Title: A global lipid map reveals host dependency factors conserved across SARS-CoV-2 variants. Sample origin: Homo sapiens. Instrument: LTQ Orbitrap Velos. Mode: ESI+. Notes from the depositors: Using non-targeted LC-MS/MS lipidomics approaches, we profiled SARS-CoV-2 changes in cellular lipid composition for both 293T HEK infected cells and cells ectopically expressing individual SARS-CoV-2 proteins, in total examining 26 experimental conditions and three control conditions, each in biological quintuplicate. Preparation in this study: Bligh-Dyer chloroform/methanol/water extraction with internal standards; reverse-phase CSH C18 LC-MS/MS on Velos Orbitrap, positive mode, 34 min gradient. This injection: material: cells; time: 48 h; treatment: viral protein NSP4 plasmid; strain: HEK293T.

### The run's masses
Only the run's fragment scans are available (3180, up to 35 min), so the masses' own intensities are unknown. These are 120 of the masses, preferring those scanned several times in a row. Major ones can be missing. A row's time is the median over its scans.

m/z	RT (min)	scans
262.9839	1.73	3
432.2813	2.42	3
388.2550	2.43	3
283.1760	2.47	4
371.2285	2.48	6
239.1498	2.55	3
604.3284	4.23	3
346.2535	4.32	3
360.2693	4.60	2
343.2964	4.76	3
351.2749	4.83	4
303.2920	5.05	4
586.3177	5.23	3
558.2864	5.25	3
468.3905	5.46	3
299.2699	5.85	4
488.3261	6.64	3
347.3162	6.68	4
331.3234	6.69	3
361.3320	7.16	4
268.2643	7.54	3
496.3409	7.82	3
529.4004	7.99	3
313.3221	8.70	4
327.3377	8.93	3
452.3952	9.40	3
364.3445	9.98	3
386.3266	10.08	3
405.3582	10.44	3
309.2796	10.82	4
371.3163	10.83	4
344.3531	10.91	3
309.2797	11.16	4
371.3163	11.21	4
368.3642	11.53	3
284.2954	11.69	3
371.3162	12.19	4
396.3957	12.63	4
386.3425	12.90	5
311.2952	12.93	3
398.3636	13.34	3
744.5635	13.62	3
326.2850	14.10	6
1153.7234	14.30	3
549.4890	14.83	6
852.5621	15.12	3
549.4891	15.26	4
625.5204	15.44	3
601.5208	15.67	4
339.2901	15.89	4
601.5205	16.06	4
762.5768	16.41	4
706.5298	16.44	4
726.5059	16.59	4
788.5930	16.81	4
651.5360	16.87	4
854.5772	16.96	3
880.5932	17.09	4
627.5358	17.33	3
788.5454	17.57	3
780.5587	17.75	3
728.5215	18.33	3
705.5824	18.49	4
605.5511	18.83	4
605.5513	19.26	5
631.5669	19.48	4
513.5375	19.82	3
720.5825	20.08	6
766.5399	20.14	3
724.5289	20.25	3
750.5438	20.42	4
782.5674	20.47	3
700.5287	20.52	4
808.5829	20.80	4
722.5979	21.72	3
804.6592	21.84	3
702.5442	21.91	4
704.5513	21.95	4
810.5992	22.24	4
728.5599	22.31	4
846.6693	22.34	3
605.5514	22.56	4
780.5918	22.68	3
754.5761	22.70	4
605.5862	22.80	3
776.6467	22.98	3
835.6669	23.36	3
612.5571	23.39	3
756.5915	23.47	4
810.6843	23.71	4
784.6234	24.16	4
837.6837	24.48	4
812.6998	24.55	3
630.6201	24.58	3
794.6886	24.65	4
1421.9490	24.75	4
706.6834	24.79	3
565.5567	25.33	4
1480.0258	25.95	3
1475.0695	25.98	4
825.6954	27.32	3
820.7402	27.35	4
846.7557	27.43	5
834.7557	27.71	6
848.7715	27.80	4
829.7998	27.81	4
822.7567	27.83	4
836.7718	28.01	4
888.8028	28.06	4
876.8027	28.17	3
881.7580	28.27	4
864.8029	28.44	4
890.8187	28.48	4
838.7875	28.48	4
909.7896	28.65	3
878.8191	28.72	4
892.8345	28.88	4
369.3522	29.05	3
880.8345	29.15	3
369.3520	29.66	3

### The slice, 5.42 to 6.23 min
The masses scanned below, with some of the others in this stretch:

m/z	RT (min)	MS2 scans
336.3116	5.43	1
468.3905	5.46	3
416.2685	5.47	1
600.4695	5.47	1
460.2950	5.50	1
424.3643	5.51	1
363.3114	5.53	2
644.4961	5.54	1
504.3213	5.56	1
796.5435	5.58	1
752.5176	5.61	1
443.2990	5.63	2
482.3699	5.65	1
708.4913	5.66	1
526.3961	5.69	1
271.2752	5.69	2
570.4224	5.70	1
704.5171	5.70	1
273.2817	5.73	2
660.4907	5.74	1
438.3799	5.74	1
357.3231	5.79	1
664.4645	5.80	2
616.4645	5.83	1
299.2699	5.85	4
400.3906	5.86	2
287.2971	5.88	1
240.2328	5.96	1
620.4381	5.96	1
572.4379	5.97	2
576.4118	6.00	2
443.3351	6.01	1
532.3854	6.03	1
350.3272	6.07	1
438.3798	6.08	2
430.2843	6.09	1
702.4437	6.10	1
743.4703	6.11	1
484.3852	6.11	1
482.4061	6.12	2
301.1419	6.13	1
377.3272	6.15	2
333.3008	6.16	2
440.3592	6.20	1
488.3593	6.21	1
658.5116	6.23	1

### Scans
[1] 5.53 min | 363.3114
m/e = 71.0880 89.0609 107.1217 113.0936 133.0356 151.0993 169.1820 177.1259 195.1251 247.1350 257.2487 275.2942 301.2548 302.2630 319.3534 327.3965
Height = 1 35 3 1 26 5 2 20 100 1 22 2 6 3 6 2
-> The ion is C20H43O5+. Some main peaks are unassigned, so the spectrum may be mixed.

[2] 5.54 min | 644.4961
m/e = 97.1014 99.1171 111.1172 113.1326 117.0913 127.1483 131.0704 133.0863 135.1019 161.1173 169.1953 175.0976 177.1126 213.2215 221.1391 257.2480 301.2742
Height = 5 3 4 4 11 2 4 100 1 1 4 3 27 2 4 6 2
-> Tentatively CCCCCCCCCCCCOCCOCCOCCOCCOCCOCCOCCOCCOCCOCCO or a related isomer (C32H66O11, [M+NH4]+). Confidence 0.70. Likely class: Organooxygen compounds.

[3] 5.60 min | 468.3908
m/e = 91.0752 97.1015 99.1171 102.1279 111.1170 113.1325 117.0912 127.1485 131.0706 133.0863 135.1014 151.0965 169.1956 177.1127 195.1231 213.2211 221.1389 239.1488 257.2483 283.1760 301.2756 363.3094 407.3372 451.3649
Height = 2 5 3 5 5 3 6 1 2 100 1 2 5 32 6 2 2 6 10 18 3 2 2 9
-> Tentatively Hexaethylene glycol monododecyl ether, CCCCCCCCCCCCOCCOCCOCCOCCOCCOCCO or a related isomer (C24H50O7, [M+NH4]+). Confidence 0.52. Likely class: Organooxygen compounds.
Ranked candidates for C24H50O7 [M+NH4]+:
- Hexaethylene glycol monododecyl ether, CCCCCCCCCCCCOCCOCCOCCOCCOCCOCCO 34%
- none of these 66%

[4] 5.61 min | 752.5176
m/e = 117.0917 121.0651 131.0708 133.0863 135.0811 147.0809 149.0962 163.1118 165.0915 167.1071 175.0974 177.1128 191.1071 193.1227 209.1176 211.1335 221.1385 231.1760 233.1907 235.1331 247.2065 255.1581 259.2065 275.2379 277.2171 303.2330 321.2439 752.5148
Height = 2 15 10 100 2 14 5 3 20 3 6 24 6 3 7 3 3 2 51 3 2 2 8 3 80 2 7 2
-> Tentatively CC(C)(C)CC(C)(C)c1ccc(OCCOCCOCCOCCOCCOCCOCCOCCOCCOCCOCCOCCO)cc1 or a related isomer (C38H70O13, [M+NH4]+). Confidence 0.51.
Ranked candidates for C38H70O13 [M+NH4]+:
- CC(C)(C)CC(C)(C)c1ccc(OCCOCCOCCOCCOCCOCCOCCOCCOCCOCCOCCOCCO)cc1 42%
- CCCCCCCCc1ccc(OCCOCCOCCOCCOCCOCCOCCOCCOCCOCCOCCOCCO)cc1 17%
- none of these 41%

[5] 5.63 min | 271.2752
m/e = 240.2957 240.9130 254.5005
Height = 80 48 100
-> Best ion formula, uncertain: C16H35N2O+. A better scan would help confirm this. Some main peaks are unassigned, so the spectrum may be mixed.

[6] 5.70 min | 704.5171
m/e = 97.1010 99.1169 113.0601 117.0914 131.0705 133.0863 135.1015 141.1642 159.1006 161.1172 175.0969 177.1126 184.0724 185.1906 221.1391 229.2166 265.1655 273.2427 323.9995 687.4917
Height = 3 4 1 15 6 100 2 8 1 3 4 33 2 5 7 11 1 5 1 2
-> Tentatively CCCCCCCCCCOCCOCCOCCOCCOCCOCCOCCOCCOCCOCCOCCOCCO or a related isomer (C34H70O13, [M+NH4]+). Confidence 0.55. Likely class: Organooxygen compounds.

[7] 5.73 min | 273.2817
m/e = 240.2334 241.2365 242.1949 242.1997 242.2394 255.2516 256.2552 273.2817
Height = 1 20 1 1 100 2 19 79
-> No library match. No formula scored well. Losses from the precursor: NH3 to 256.2552, CH5N to 242.2394.

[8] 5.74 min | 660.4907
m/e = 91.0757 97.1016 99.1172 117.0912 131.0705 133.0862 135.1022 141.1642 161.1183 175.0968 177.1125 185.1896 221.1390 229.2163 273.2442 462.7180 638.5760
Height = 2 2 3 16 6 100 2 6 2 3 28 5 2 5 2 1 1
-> Tentatively CCCCCCCCCCOCCOCCOCCOCCOCCOCCOCCOCCOCCOCCOCCO or a related isomer (C32H66O12, [M+NH4]+). Confidence 0.66. Likely class: Organooxygen compounds.

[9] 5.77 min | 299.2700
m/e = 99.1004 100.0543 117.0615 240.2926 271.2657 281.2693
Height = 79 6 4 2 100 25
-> The ion is C17H35N2O2+. A better scan would help confirm this. Some main peaks are unassigned, so the spectrum may be mixed.

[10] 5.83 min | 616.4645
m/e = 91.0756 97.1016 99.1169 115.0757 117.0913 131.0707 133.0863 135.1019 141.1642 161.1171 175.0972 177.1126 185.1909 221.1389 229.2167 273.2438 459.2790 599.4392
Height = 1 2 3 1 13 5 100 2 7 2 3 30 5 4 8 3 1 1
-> Tentatively CCCCCCCCCCOCCOCCOCCOCCOCCOCCOCCOCCOCCOCCO or a related isomer (C30H62O11, [M+NH4]+). Confidence 0.59. Likely class: Organooxygen compounds.

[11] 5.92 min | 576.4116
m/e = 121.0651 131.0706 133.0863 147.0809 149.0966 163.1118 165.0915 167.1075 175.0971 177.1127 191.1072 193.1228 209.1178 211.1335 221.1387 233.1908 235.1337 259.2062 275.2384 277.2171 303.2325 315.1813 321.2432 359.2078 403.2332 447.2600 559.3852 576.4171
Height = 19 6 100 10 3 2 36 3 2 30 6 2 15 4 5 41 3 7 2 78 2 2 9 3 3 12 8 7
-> Tentatively Anapoe-X-114, CC(C)(C)CC(C)(C)c1ccc(OCCOCCOCCOCCOCCOCCOCCOCCO)cc1 (C30H54O9, [M+NH4]+). Confidence 0.61. Likely class: Benzene and substituted derivatives.
Ranked candidates for C30H54O9 [M+NH4]+:
- Anapoe-X-114, CC(C)(C)CC(C)(C)c1ccc(OCCOCCOCCOCCOCCOCCOCCOCCO)cc1 61%
- none of these 39%

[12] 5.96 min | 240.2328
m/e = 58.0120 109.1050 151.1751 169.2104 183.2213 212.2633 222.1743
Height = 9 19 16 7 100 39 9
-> Best ion formula, uncertain: C15H30NO+. A better scan would help confirm this. Some main peaks are unassigned, so the spectrum may be mixed.

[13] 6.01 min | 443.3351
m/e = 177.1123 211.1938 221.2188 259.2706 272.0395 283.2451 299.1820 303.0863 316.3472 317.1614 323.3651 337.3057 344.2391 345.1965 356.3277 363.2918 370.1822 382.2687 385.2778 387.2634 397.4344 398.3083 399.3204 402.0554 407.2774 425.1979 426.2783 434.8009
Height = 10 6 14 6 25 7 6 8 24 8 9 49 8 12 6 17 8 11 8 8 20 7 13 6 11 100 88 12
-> The ion is C23H48NaO6+. Another ion of the same compound would help confirm this.

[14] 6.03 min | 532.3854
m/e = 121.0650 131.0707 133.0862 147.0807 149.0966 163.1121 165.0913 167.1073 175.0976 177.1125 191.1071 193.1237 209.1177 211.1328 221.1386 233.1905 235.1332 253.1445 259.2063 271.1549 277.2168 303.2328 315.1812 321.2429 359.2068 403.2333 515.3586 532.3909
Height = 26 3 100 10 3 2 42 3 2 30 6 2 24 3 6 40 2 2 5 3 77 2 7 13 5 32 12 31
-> Likely CC(C)(C)CC(C)(C)c1ccc(OCCOCCOCCOCCOCCOCCOCCO)cc1 (C28H50O8, [M+NH4]+). Confidence 0.74. Likely class: Benzene and substituted derivatives.
Ranked candidates for C28H50O8 [M+NH4]+:
- CC(C)(C)CC(C)(C)c1ccc(OCCOCCOCCOCCOCCOCCOCCO)cc1 74%
- none of these 26%

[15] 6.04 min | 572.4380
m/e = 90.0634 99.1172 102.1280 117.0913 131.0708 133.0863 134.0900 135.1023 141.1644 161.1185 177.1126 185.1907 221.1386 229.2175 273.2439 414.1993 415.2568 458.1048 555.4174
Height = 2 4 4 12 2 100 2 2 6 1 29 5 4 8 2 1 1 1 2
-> Tentatively CCCCCCCCCCOCCOCCOCCOCCOCCOCCOCCOCCOCCO or a related isomer (C28H58O10, [M+NH4]+). Confidence 0.50. Likely class: Organooxygen compounds.

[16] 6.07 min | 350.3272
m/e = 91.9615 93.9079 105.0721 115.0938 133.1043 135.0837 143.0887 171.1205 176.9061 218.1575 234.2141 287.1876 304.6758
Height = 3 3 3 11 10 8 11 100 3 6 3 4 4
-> Best ion formula, uncertain: C19H44NO4+. This spectrum alone may not be enough to confirm it. Some main peaks are unassigned, so the spectrum may be mixed.

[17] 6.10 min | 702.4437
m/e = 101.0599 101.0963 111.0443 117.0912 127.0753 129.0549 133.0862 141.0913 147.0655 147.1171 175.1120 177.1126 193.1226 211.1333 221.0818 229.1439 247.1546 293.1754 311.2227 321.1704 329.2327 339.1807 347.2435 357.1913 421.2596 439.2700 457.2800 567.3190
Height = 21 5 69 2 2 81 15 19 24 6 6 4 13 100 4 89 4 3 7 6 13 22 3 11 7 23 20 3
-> Likely formula C36H60O12 ([M+NH4]+, ion C36H64NO12+). Confidence 0.77.

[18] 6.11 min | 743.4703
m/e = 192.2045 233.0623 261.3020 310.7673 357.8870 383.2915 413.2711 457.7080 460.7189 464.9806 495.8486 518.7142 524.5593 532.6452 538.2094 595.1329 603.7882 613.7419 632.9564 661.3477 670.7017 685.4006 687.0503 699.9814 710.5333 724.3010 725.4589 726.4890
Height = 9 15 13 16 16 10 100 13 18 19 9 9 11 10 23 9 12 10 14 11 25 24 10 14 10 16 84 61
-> Best ion formula, uncertain: C38H67N2O12+. Another ion of the same compound would help confirm this. Some main peaks are unassigned, so the spectrum may be mixed.

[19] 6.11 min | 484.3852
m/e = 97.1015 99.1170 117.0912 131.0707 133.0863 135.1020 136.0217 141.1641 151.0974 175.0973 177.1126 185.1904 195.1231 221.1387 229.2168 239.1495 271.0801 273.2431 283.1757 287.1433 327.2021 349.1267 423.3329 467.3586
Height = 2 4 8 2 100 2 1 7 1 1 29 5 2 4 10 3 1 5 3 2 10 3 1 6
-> Tentatively CCCCCCCCCCOCCOCCOCCOCCOCCOCCOCCO or a related isomer (C24H50O8, [M+NH4]+). Confidence 0.56. Likely class: Organooxygen compounds.

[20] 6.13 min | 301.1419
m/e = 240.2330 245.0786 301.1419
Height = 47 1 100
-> Best ion formula, uncertain: C16H22NaO4+. A better scan would help confirm this.

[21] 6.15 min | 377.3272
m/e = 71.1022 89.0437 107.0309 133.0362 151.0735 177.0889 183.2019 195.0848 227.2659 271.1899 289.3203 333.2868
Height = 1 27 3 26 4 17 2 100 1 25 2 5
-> The ion is C21H45O5+. A better scan would help confirm this. Some main peaks are unassigned, so the spectrum may be mixed.

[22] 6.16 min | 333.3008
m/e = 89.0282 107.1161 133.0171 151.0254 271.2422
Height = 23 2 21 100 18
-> The ion is C19H41O4+. A better scan would help confirm this. Some main peaks are unassigned, so the spectrum may be mixed.

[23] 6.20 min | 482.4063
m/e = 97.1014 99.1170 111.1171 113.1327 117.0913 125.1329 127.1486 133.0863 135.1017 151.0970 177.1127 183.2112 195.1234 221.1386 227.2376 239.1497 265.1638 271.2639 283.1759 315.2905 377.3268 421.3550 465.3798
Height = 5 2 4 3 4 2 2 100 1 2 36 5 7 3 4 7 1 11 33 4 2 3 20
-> Likely formula C25H52O7 ([M+NH4]+, ion C25H56NO7+). Confidence 0.86.
Ranked candidates for C25H52O7 [M+NH4]+:
- CCCCCCCCCCCCCOCCOCCOCCOCCOCCOCCO 15%
- CCCCCCCCCCCC(C)OCCOCCOCCOCCOCCOCCO (in silico) 8%
- none of these 77%

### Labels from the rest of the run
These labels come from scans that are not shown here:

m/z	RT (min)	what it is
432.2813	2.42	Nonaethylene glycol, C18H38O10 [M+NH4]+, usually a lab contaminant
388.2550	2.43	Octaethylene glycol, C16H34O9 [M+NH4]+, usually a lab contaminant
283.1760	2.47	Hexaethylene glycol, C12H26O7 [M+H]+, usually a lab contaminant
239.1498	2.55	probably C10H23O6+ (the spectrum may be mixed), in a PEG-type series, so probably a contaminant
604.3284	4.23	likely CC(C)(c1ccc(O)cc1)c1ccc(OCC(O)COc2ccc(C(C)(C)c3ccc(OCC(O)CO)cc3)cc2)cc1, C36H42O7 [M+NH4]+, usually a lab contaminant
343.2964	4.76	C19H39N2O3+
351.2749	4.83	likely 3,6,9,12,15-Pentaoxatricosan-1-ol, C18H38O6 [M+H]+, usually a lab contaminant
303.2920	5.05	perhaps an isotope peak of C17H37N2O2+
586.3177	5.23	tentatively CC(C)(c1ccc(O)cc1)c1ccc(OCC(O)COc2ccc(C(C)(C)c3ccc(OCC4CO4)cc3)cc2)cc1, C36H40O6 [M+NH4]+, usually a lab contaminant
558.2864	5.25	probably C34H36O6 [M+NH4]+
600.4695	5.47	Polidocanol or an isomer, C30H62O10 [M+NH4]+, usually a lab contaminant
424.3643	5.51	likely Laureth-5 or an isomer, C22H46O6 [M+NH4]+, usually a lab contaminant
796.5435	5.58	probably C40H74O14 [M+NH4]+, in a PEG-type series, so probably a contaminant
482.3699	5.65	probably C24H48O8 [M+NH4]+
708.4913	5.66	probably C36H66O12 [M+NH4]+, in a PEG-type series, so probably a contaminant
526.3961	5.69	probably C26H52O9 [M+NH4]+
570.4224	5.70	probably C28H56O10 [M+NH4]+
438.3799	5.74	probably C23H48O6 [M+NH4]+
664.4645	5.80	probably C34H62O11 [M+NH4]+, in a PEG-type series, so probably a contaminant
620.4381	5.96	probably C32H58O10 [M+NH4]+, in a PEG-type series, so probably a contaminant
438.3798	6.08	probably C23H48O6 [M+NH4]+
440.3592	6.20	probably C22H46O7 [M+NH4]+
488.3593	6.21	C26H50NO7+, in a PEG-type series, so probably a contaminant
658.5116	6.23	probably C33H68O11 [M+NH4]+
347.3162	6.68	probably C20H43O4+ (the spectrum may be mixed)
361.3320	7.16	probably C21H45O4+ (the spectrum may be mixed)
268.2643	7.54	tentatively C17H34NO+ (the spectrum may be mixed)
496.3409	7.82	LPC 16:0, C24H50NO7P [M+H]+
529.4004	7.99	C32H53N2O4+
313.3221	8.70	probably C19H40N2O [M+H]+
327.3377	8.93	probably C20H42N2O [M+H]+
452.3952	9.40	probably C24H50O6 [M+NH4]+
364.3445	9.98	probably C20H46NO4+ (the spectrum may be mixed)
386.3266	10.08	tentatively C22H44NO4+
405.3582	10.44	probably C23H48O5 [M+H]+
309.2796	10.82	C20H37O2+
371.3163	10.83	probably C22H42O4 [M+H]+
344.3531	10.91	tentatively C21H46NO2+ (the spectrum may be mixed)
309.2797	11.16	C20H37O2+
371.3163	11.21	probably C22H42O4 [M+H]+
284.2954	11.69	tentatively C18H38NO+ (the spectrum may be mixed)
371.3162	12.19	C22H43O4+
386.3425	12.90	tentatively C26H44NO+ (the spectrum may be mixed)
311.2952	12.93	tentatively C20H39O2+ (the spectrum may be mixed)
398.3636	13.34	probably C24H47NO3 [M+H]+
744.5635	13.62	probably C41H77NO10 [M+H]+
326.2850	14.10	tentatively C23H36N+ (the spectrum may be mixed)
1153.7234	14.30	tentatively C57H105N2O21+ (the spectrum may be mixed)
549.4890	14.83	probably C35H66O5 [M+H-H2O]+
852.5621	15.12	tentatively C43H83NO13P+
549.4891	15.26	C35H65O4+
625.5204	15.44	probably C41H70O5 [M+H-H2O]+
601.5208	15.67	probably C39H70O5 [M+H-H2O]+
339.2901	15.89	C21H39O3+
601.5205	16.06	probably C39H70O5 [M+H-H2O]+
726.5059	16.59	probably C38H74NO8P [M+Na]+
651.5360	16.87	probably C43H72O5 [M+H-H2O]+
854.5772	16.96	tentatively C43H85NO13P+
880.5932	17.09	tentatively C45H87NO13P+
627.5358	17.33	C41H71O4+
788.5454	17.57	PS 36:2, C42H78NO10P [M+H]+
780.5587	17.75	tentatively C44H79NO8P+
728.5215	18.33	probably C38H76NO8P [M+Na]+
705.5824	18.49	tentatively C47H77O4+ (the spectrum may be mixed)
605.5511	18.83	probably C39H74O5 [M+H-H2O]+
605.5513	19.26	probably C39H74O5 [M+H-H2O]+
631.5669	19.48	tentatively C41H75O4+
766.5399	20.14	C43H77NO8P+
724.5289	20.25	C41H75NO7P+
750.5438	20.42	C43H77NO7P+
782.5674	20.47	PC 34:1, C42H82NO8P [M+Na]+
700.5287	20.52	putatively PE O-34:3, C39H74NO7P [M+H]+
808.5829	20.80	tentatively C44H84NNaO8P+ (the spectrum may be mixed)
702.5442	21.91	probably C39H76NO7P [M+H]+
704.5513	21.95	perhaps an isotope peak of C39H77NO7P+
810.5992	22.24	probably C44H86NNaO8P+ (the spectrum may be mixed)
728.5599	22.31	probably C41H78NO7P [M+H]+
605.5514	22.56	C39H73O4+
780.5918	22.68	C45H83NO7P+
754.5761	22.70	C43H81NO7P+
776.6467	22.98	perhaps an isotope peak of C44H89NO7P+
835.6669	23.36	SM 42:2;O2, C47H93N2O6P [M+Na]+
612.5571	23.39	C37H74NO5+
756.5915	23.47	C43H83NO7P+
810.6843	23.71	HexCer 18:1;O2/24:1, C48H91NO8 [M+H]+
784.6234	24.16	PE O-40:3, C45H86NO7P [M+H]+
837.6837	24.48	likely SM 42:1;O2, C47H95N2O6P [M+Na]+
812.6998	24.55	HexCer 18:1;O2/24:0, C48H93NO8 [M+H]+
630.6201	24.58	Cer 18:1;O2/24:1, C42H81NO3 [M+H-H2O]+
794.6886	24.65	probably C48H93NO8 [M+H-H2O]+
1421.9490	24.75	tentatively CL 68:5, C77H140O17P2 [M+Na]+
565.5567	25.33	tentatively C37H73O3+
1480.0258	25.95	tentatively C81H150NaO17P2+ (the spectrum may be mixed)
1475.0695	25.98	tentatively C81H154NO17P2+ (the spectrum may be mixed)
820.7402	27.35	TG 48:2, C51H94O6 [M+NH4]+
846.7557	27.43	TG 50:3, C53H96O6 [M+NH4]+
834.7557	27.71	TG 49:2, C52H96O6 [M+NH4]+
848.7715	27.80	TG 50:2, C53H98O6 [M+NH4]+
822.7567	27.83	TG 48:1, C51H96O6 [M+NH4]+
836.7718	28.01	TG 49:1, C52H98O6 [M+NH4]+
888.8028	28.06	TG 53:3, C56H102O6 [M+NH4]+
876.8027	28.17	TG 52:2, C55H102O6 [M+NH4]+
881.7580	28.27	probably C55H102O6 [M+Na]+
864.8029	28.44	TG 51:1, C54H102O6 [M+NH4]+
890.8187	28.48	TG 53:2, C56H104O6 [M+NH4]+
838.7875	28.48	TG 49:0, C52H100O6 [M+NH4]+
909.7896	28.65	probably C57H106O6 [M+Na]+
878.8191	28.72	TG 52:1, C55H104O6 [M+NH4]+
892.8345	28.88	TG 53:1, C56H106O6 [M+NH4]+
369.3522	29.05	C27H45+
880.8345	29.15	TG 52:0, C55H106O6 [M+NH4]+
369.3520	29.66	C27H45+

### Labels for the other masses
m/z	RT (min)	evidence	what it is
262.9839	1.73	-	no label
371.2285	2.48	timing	probably [M+H]+ of the molecule that gives 388.2550 (Octaethylene glycol), usually a lab contaminant
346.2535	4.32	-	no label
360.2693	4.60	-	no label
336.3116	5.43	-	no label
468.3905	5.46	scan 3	tentatively Hexaethylene glycol monododecyl ether or an isomer, C24H50O7 [M+NH4]+, usually a lab contaminant
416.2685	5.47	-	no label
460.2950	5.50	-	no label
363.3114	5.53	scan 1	probably C20H43O5+ (the spectrum may be mixed)
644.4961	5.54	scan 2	tentatively CCCCCCCCCCCCOCCOCCOCCOCCOCCOCCOCCOCCOCCOCCO or an isomer, C32H66O11 [M+NH4]+, usually a lab contaminant
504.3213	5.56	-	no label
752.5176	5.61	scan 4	tentatively CC(C)(C)CC(C)(C)c1ccc(OCCOCCOCCOCCOCCOCCOCCOCCOCCOCCOCCOCCO)cc1 or an isomer, C38H70O13 [M+NH4]+, usually a lab contaminant
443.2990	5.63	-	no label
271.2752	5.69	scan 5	tentatively C16H35N2O+ (the spectrum may be mixed)
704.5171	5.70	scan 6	tentatively CCCCCCCCCCOCCOCCOCCOCCOCCOCCOCCOCCOCCOCCOCCOCCO or an isomer, C34H70O13 [M+NH4]+, usually a lab contaminant
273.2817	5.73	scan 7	no label
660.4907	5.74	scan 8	tentatively CCCCCCCCCCOCCOCCOCCOCCOCCOCCOCCOCCOCCOCCOCCO or an isomer, C32H66O12 [M+NH4]+, usually a lab contaminant
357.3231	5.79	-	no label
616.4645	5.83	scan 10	tentatively CCCCCCCCCCOCCOCCOCCOCCOCCOCCOCCOCCOCCOCCO or an isomer, C30H62O11 [M+NH4]+, usually a lab contaminant
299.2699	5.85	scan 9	probably C17H35N2O2+ (the spectrum may be mixed)
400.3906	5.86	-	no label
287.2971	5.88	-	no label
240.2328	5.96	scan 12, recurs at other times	tentatively C15H30NO+ (the spectrum may be mixed) (perhaps background, or a peak's tail)
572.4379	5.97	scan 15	tentatively CCCCCCCCCCOCCOCCOCCOCCOCCOCCOCCOCCOCCO or an isomer, C28H58O10 [M+NH4]+, usually a lab contaminant
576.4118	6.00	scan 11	tentatively Anapoe-X-114, C30H54O9 [M+NH4]+, usually a lab contaminant
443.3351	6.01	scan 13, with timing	probably [M+Na]+ of the molecule that gives 438.3798 (C23H48O6)
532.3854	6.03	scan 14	likely CC(C)(C)CC(C)(C)c1ccc(OCCOCCOCCOCCOCCOCCOCCO)cc1, C28H50O8 [M+NH4]+, usually a lab contaminant
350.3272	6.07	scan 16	tentatively C19H44NO4+ (the spectrum may be mixed)
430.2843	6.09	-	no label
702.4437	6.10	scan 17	probably C36H60O12 [M+NH4]+
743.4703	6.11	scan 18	tentatively C38H67N2O12+ (the spectrum may be mixed)
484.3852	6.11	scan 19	tentatively CCCCCCCCCCOCCOCCOCCOCCOCCOCCOCCO or an isomer, C24H50O8 [M+NH4]+, usually a lab contaminant
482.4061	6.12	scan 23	probably C25H52O7 [M+NH4]+
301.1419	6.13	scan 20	tentatively C16H22NaO4+
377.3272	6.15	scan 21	probably C21H45O5+ (the spectrum may be mixed)
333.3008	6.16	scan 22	probably C19H41O4+ (the spectrum may be mixed)
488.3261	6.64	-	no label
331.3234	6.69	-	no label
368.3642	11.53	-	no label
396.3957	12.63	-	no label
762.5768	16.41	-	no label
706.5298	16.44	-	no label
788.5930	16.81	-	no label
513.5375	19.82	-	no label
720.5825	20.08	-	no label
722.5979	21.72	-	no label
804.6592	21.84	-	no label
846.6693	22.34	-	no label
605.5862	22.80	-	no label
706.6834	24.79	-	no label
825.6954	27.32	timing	probably [M+Na]+ of the molecule that gives 820.7402 (TG 48:2)
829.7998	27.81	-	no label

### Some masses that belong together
- At 2.43 min, 2 masses probably come from one molecule, Octaethylene glycol (C16H34O9), usually a lab contaminant: 388.2550 [M+NH4]+ and 371.2285 [M+H]+.
- At 6.08 min, 2 masses probably come from one molecule, C23H48O6: 438.3798 [M+NH4]+ and 443.3351 [M+Na]+.
- At 27.35 min, 2 masses probably come from one molecule, TG 48:2 (C51H94O6): 820.7402 [M+NH4]+ and 825.6954 [M+Na]+.